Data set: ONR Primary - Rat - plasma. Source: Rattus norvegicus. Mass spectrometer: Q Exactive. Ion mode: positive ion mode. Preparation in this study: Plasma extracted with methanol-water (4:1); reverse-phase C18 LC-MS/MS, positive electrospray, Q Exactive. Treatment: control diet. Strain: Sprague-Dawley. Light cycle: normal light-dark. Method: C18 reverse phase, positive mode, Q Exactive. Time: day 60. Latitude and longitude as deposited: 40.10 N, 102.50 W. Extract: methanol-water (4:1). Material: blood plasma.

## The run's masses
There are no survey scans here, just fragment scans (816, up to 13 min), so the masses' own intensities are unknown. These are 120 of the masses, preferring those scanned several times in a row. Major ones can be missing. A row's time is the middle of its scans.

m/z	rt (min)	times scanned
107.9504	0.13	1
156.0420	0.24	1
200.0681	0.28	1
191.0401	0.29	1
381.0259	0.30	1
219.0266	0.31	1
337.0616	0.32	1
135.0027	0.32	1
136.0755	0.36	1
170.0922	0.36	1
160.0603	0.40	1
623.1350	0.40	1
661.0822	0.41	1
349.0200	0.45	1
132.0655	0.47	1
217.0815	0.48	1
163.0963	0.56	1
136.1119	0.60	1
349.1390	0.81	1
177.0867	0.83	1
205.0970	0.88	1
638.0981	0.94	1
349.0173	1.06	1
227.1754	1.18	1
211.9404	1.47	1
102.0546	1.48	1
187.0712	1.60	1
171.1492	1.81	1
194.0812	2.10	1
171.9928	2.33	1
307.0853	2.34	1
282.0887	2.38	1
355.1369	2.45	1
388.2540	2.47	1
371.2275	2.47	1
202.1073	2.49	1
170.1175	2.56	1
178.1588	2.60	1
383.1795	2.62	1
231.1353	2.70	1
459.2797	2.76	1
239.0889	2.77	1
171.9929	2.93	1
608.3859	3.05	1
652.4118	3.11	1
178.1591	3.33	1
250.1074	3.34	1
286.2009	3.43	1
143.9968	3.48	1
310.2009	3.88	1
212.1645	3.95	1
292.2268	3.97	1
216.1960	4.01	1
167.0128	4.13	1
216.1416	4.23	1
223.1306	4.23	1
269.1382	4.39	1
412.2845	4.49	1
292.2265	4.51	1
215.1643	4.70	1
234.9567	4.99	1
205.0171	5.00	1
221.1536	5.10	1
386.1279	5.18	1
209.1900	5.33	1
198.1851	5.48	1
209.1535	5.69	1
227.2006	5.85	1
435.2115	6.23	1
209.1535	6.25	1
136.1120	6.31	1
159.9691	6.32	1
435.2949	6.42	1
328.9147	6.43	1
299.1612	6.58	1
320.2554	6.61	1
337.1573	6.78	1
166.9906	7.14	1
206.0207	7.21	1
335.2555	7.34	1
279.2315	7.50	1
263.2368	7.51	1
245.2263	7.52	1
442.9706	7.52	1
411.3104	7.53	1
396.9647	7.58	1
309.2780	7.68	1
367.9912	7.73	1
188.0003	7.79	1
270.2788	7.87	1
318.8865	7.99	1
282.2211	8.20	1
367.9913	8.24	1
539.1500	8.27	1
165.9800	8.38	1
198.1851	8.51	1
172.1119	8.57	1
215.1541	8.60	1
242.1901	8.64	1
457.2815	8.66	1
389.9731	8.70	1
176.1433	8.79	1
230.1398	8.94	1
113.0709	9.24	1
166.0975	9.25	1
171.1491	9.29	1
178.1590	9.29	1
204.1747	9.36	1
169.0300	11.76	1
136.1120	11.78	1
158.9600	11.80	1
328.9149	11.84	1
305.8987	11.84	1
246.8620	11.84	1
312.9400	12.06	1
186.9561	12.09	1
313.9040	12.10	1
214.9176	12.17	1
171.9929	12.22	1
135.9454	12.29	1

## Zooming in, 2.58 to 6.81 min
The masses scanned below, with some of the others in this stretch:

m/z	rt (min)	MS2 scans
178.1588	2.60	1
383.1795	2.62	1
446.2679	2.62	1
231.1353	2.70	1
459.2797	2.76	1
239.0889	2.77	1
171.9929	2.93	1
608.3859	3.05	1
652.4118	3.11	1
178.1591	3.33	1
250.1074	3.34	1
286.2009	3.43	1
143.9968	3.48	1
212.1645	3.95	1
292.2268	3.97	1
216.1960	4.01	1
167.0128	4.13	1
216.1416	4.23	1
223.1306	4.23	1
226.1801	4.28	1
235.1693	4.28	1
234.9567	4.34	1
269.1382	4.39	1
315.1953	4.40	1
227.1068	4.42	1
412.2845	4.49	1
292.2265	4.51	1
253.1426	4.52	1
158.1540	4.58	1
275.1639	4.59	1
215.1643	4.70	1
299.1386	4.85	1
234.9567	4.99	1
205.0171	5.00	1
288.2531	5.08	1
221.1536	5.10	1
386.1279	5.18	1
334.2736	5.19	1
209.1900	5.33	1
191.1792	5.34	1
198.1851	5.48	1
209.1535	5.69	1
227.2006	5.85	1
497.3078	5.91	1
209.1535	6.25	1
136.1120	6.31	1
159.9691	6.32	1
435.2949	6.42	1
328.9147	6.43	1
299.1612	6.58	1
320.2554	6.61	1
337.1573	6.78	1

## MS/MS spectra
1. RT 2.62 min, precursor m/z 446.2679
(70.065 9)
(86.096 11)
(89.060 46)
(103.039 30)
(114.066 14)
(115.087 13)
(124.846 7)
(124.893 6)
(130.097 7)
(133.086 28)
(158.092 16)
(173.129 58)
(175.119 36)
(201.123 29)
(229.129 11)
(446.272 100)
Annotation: Unassigned.

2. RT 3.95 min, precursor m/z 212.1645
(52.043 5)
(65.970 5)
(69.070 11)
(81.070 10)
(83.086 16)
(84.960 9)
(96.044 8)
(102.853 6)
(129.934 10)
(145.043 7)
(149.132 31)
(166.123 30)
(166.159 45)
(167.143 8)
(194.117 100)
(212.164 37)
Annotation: Ion formula C12H22NO2+; adduct and structure open. This scan alone may not settle the call.
Candidates, with the chance of each:
- azacyclotridecane-2,13-dione, O=C1CCCCCCCCCCC(=O)N1 as [M+H]+, p=0.14
- 12-amino-12-oxododecanoic acid, NC(=O)CCCCCCCCCCC(=O)O as [M+H-H2O]+ (in silico), p=0.08
- not listed, p=0.78
Peak assignments:
- m/z 212.164 C12H22NO2+ precursor
- m/z 167.143 C11H19O+
- m/z 166.159 C11H20N+
- m/z 166.123 C10H16NO+
- m/z 149.132 C11H17+
- m/z 96.044 C5H6NO+
- m/z 83.086 C6H11+
- m/z 81.070 C6H9+
- m/z 69.070 C5H9+

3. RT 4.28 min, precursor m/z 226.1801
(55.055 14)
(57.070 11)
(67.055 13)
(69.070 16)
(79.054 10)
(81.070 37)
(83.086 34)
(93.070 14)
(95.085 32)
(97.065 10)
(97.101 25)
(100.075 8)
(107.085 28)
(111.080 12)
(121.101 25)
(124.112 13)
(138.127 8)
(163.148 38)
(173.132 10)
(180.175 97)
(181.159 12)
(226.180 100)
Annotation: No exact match. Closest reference: FA 13:1;O2 ([M+H-H2O]+ 227.1642), shifted by -0.9840 (+HN -O). Ion formula C13H24NO2+. Most simply O replaced by NH (such as acid to amide), position undetermined. The formula is firmer than the structure.
Peak assignments:
- m/z 226.180 C13H24NO2+ precursor
- m/z 181.159 C12H21O+
- m/z 180.175 C12H22N+
- m/z 163.148 C12H19+
- m/z 138.127 C9H16N+
- m/z 124.112 C8H14N+
- m/z 121.101 C9H13+
- m/z 111.080 C7H11O+
- m/z 107.085 C8H11+
- m/z 100.075 C5H10NO+
- m/z 97.101 C7H13+
- m/z 97.065 C6H9O+
- m/z 95.085 C7H11+
- m/z 93.070 C7H9+
- m/z 83.086 C6H11+
- m/z 81.070 C6H9+
- m/z 79.054 C6H7+
- m/z 69.070 C5H9+
- m/z 67.055 C5H7+
- m/z 57.070 C4H9+
- m/z 55.055 C4H7+

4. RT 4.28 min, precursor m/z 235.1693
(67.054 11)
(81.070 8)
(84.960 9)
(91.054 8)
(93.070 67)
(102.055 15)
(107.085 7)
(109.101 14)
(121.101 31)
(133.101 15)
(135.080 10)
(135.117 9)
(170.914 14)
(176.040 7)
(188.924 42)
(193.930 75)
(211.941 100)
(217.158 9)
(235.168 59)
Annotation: Best ion formula, uncertain: C15H23O2+. Some main peaks are unassigned, so the spectrum may be mixed.

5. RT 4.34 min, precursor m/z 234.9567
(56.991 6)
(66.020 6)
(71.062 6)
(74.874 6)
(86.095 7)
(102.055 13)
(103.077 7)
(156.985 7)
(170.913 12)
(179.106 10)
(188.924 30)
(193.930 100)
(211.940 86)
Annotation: Reads as inorganic or metal-containing ion.

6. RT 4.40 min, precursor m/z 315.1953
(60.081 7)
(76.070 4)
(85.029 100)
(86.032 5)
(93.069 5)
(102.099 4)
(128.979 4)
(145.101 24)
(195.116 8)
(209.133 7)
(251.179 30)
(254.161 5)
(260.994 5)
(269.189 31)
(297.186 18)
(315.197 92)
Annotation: Ion formula C20H27O3+; adduct and structure open.
Candidates for C20H28O4 [M+H-H2O]+, with the chance of each:
- CC(C)(O)c1ccc2c(c1)C(O)CC1C(C)(C(=O)O)CCCC21C, p=0.22
- CC(C)(O)c1ccc2c(c1)CCC1C(C)(C(=O)O)CCC(O)C21C, p=0.03
- not listed, p=0.75
Peak assignments:
- m/z 315.197 C20H27O3+ precursor
- m/z 297.186 C20H25O2+
- m/z 269.189 C19H25O+
- m/z 251.179 C19H23+
- m/z 209.133 C16H17+
- m/z 195.116 C15H15+
- m/z 145.101 C11H13+
- m/z 93.069 C7H9+
- m/z 85.029 C4H5O2+

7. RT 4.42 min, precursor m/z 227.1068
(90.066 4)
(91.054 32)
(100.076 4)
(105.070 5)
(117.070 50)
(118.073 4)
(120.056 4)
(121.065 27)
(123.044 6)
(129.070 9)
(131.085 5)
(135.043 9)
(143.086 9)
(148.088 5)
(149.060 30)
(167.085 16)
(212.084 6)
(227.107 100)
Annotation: Ion formula C15H15O2+; adduct and structure open.
Peak assignments:
- m/z 227.107 C15H15O2+ precursor
- m/z 212.084 C14H12O2+•
- m/z 167.085 C13H11+
- m/z 149.060 C9H9O2+
- m/z 148.088 C10H12O+•
- m/z 143.086 C11H11+
- m/z 135.043 C8H7O2+
- m/z 131.085 C10H11+
- m/z 129.070 C10H9+
- m/z 123.044 C7H7O2+
- m/z 121.065 C8H9O+
- m/z 117.070 C9H9+
- m/z 105.070 C8H9+
- m/z 91.054 C7H7+

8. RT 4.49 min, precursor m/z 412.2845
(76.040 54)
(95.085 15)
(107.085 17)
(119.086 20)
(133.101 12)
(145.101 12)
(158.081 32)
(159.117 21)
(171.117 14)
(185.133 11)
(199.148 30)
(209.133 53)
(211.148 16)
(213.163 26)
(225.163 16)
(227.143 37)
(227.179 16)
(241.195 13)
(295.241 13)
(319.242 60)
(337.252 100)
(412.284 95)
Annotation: Ion formula C26H38NO3+; adduct and structure open.
Peak assignments:
- m/z 412.284 C26H38NO3+ precursor
- m/z 337.252 C24H33O+
- m/z 319.242 C24H31+
- m/z 295.241 C22H31+
- m/z 241.195 C18H25+
- m/z 227.179 C17H23+
- m/z 227.143 C16H19O+
- m/z 225.163 C17H21+
- m/z 213.163 C16H21+
- m/z 211.148 C16H19+
- m/z 209.133 C16H17+
- m/z 199.148 C15H19+
- m/z 185.133 C14H17+
- m/z 171.117 C13H15+
- m/z 159.117 C12H15+
- m/z 158.081 C7H12NO3+
- m/z 145.101 C11H13+
- m/z 133.101 C10H13+
- m/z 119.086 C9H11+
- m/z 107.085 C8H11+
- m/z 95.085 C7H11+
- m/z 76.040 C2H6NO2+

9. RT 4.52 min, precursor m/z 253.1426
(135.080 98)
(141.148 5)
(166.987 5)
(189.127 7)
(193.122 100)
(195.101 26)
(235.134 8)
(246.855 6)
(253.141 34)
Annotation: Likely formula C14H20O4 ([M+H]+, ion C14H21O4+).
Peak assignments:
- m/z 253.141 C14H21O4+ precursor
- m/z 195.101 C11H15O3+
- m/z 193.122 C12H17O2+
- m/z 189.127 C13H17O+
- m/z 135.080 C9H11O+

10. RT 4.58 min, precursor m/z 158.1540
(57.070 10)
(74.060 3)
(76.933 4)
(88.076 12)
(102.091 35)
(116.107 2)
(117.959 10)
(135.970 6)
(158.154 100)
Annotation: Likely formula C9H19NO ([M+H]+, ion C9H20NO+).
Peak assignments:
- m/z 158.154 C9H20NO+ precursor
- m/z 116.107 C6H14NO+
- m/z 102.091 C5H12NO+
- m/z 88.076 C4H10NO+
- m/z 74.060 C3H8NO+
- m/z 57.070 C4H9+

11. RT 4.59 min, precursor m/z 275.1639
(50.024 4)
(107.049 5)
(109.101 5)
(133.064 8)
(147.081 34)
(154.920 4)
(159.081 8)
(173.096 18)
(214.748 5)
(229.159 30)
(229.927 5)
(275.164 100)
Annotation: Ion formula C17H23O3+; adduct and structure open. Likely class: Prenol lipids.
Peak assignments:
- m/z 275.164 C17H23O3+ precursor
- m/z 229.159 C16H21O+
- m/z 173.096 C12H13O+
- m/z 159.081 C11H11O+
- m/z 147.081 C10H11O+
- m/z 133.064 C9H9O+
- m/z 109.101 C8H13+
- m/z 107.049 C7H7O+

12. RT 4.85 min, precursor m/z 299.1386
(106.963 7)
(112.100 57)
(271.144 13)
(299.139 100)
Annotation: Best ion formula, uncertain: C17H19N2O3+.
Peak assignments:
- m/z 299.139 C17H19N2O3+ precursor
- m/z 271.144 C16H19N2O2+

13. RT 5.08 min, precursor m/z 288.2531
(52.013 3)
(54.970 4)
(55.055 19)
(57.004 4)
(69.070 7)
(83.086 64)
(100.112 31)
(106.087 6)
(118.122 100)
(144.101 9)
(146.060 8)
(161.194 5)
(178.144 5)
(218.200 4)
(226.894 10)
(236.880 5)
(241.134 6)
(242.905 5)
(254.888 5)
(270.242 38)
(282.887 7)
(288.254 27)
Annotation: Likely formula C16H33NO3 ([M+H]+, ion C16H34NO3+). Likely class: Fatty Acyls.
Peak assignments:
- m/z 288.254 C16H34NO3+ precursor
- m/z 270.242 C16H32NO2+
- m/z 178.144 C8H20NO3+
- m/z 144.101 C7H14NO2+
- m/z 118.122 C6H16NO+
- m/z 106.087 C4H12NO2+
- m/z 100.112 C6H14N+
- m/z 83.086 C6H11+
- m/z 69.070 C5H9+
- m/z 55.055 C4H7+

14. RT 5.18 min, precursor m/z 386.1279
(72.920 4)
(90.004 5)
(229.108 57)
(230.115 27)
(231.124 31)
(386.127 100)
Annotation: Likely formula C18H19N5O3S ([M+H]+, ion C18H20N5O3S+). Likely class: Benzene and substituted derivatives.
Candidates for C18H19N5O3S [M+H]+, with the chance of each:
- Nc1ccc(S(=O)(=O)Nc2nc3ccccc3nc2N2CCOCC2)cc1, p=0.11
- not listed, p=0.89
Peak assignments:
- m/z 386.127 C18H20N5O3S+ precursor
- m/z 231.124 C12H15N4O+
- m/z 230.115 C12H14N4O+•
- m/z 229.108 C12H13N4O+

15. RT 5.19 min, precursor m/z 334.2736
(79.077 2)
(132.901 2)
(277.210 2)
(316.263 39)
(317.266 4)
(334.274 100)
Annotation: Ion formula C21H36NO2+; adduct and structure open.
Peak assignments:
- m/z 334.274 C21H36NO2+ precursor
- m/z 316.263 C21H34NO+

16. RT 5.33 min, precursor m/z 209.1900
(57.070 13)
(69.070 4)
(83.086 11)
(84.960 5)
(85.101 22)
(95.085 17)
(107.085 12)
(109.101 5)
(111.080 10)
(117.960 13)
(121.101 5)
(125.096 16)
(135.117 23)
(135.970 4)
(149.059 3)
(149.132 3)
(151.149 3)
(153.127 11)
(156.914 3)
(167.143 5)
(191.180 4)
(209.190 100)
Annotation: Ion formula C14H25O+; adduct and structure open.
Peak assignments:
- m/z 209.190 C14H25O+ precursor
- m/z 191.180 C14H23+
- m/z 167.143 C11H19O+
- m/z 153.127 C10H17O+
- m/z 151.149 C11H19+
- m/z 149.132 C11H17+
- m/z 135.117 C10H15+
- m/z 125.096 C8H13O+
- m/z 121.101 C9H13+
- m/z 111.080 C7H11O+
- m/z 109.101 C8H13+
- m/z 107.085 C8H11+
- m/z 95.085 C7H11+
- m/z 85.101 C6H13+
- m/z 83.086 C6H11+
- m/z 69.070 C5H9+
- m/z 57.070 C4H9+

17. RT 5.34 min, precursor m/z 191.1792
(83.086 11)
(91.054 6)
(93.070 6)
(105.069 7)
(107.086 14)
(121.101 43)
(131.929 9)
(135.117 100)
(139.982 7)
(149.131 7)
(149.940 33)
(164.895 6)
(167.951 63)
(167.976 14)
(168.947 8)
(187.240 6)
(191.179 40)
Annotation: Ion formula C14H23+; adduct and structure open. This ion alone may not settle the call.
Peak assignments:
- m/z 191.179 C14H23+ precursor
- m/z 135.117 C10H15+
- m/z 121.101 C9H13+
- m/z 107.086 C8H11+
- m/z 105.069 C8H9+
- m/z 93.070 C7H9+
- m/z 91.054 C7H7+
- m/z 83.086 C6H11+

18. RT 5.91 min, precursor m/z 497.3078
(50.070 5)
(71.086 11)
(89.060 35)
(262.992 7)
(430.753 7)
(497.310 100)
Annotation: Unassigned.

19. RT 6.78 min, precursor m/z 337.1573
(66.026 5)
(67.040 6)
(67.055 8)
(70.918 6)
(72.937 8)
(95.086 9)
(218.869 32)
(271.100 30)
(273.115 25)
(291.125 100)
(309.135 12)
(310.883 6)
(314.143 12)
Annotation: No confident match or formula.

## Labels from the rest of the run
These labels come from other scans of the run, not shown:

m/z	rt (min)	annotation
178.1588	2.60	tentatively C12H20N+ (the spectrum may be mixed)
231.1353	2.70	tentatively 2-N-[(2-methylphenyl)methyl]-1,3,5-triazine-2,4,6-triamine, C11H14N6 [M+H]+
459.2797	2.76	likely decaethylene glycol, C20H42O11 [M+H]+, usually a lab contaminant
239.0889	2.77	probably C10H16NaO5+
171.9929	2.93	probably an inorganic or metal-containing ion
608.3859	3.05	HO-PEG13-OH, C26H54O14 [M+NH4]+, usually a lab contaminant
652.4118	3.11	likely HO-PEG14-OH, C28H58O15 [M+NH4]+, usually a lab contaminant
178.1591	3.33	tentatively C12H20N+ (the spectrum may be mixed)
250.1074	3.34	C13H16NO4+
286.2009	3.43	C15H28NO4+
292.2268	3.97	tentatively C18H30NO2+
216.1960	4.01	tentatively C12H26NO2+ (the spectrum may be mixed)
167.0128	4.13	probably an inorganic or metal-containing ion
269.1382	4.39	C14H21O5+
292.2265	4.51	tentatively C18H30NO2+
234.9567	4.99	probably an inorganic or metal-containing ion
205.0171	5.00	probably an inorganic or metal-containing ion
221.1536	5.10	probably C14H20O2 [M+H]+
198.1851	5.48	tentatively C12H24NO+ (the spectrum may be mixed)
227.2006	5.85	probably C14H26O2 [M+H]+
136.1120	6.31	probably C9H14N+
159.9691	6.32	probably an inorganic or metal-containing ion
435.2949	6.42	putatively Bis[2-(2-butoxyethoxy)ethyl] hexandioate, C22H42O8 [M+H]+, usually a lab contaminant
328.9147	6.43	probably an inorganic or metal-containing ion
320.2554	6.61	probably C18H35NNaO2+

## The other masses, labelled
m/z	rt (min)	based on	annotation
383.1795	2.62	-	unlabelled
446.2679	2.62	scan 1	unlabelled
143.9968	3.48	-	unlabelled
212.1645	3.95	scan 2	probably C12H22NO2+
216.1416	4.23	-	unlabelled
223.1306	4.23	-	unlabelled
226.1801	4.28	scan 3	C13H24NO2+
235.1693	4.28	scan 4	tentatively C15H23O2+ (the spectrum may be mixed)
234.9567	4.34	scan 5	probably an inorganic or metal-containing ion
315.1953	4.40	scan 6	C20H27O3+
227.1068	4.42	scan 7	C15H15O2+
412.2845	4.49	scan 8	C26H38NO3+
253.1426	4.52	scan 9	probably C14H20O4 [M+H]+
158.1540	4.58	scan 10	probably C9H19NO [M+H]+
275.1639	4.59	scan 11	C17H23O3+
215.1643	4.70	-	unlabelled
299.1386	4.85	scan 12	tentatively C17H19N2O3+
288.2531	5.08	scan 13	probably C16H33NO3 [M+H]+
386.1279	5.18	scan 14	probably C18H19N5O3S [M+H]+
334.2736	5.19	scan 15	C21H36NO2+
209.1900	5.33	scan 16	C14H25O+
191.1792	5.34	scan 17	probably C14H23+
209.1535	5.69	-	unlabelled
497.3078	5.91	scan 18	unlabelled
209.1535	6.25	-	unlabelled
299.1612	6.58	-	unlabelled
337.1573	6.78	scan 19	unlabelled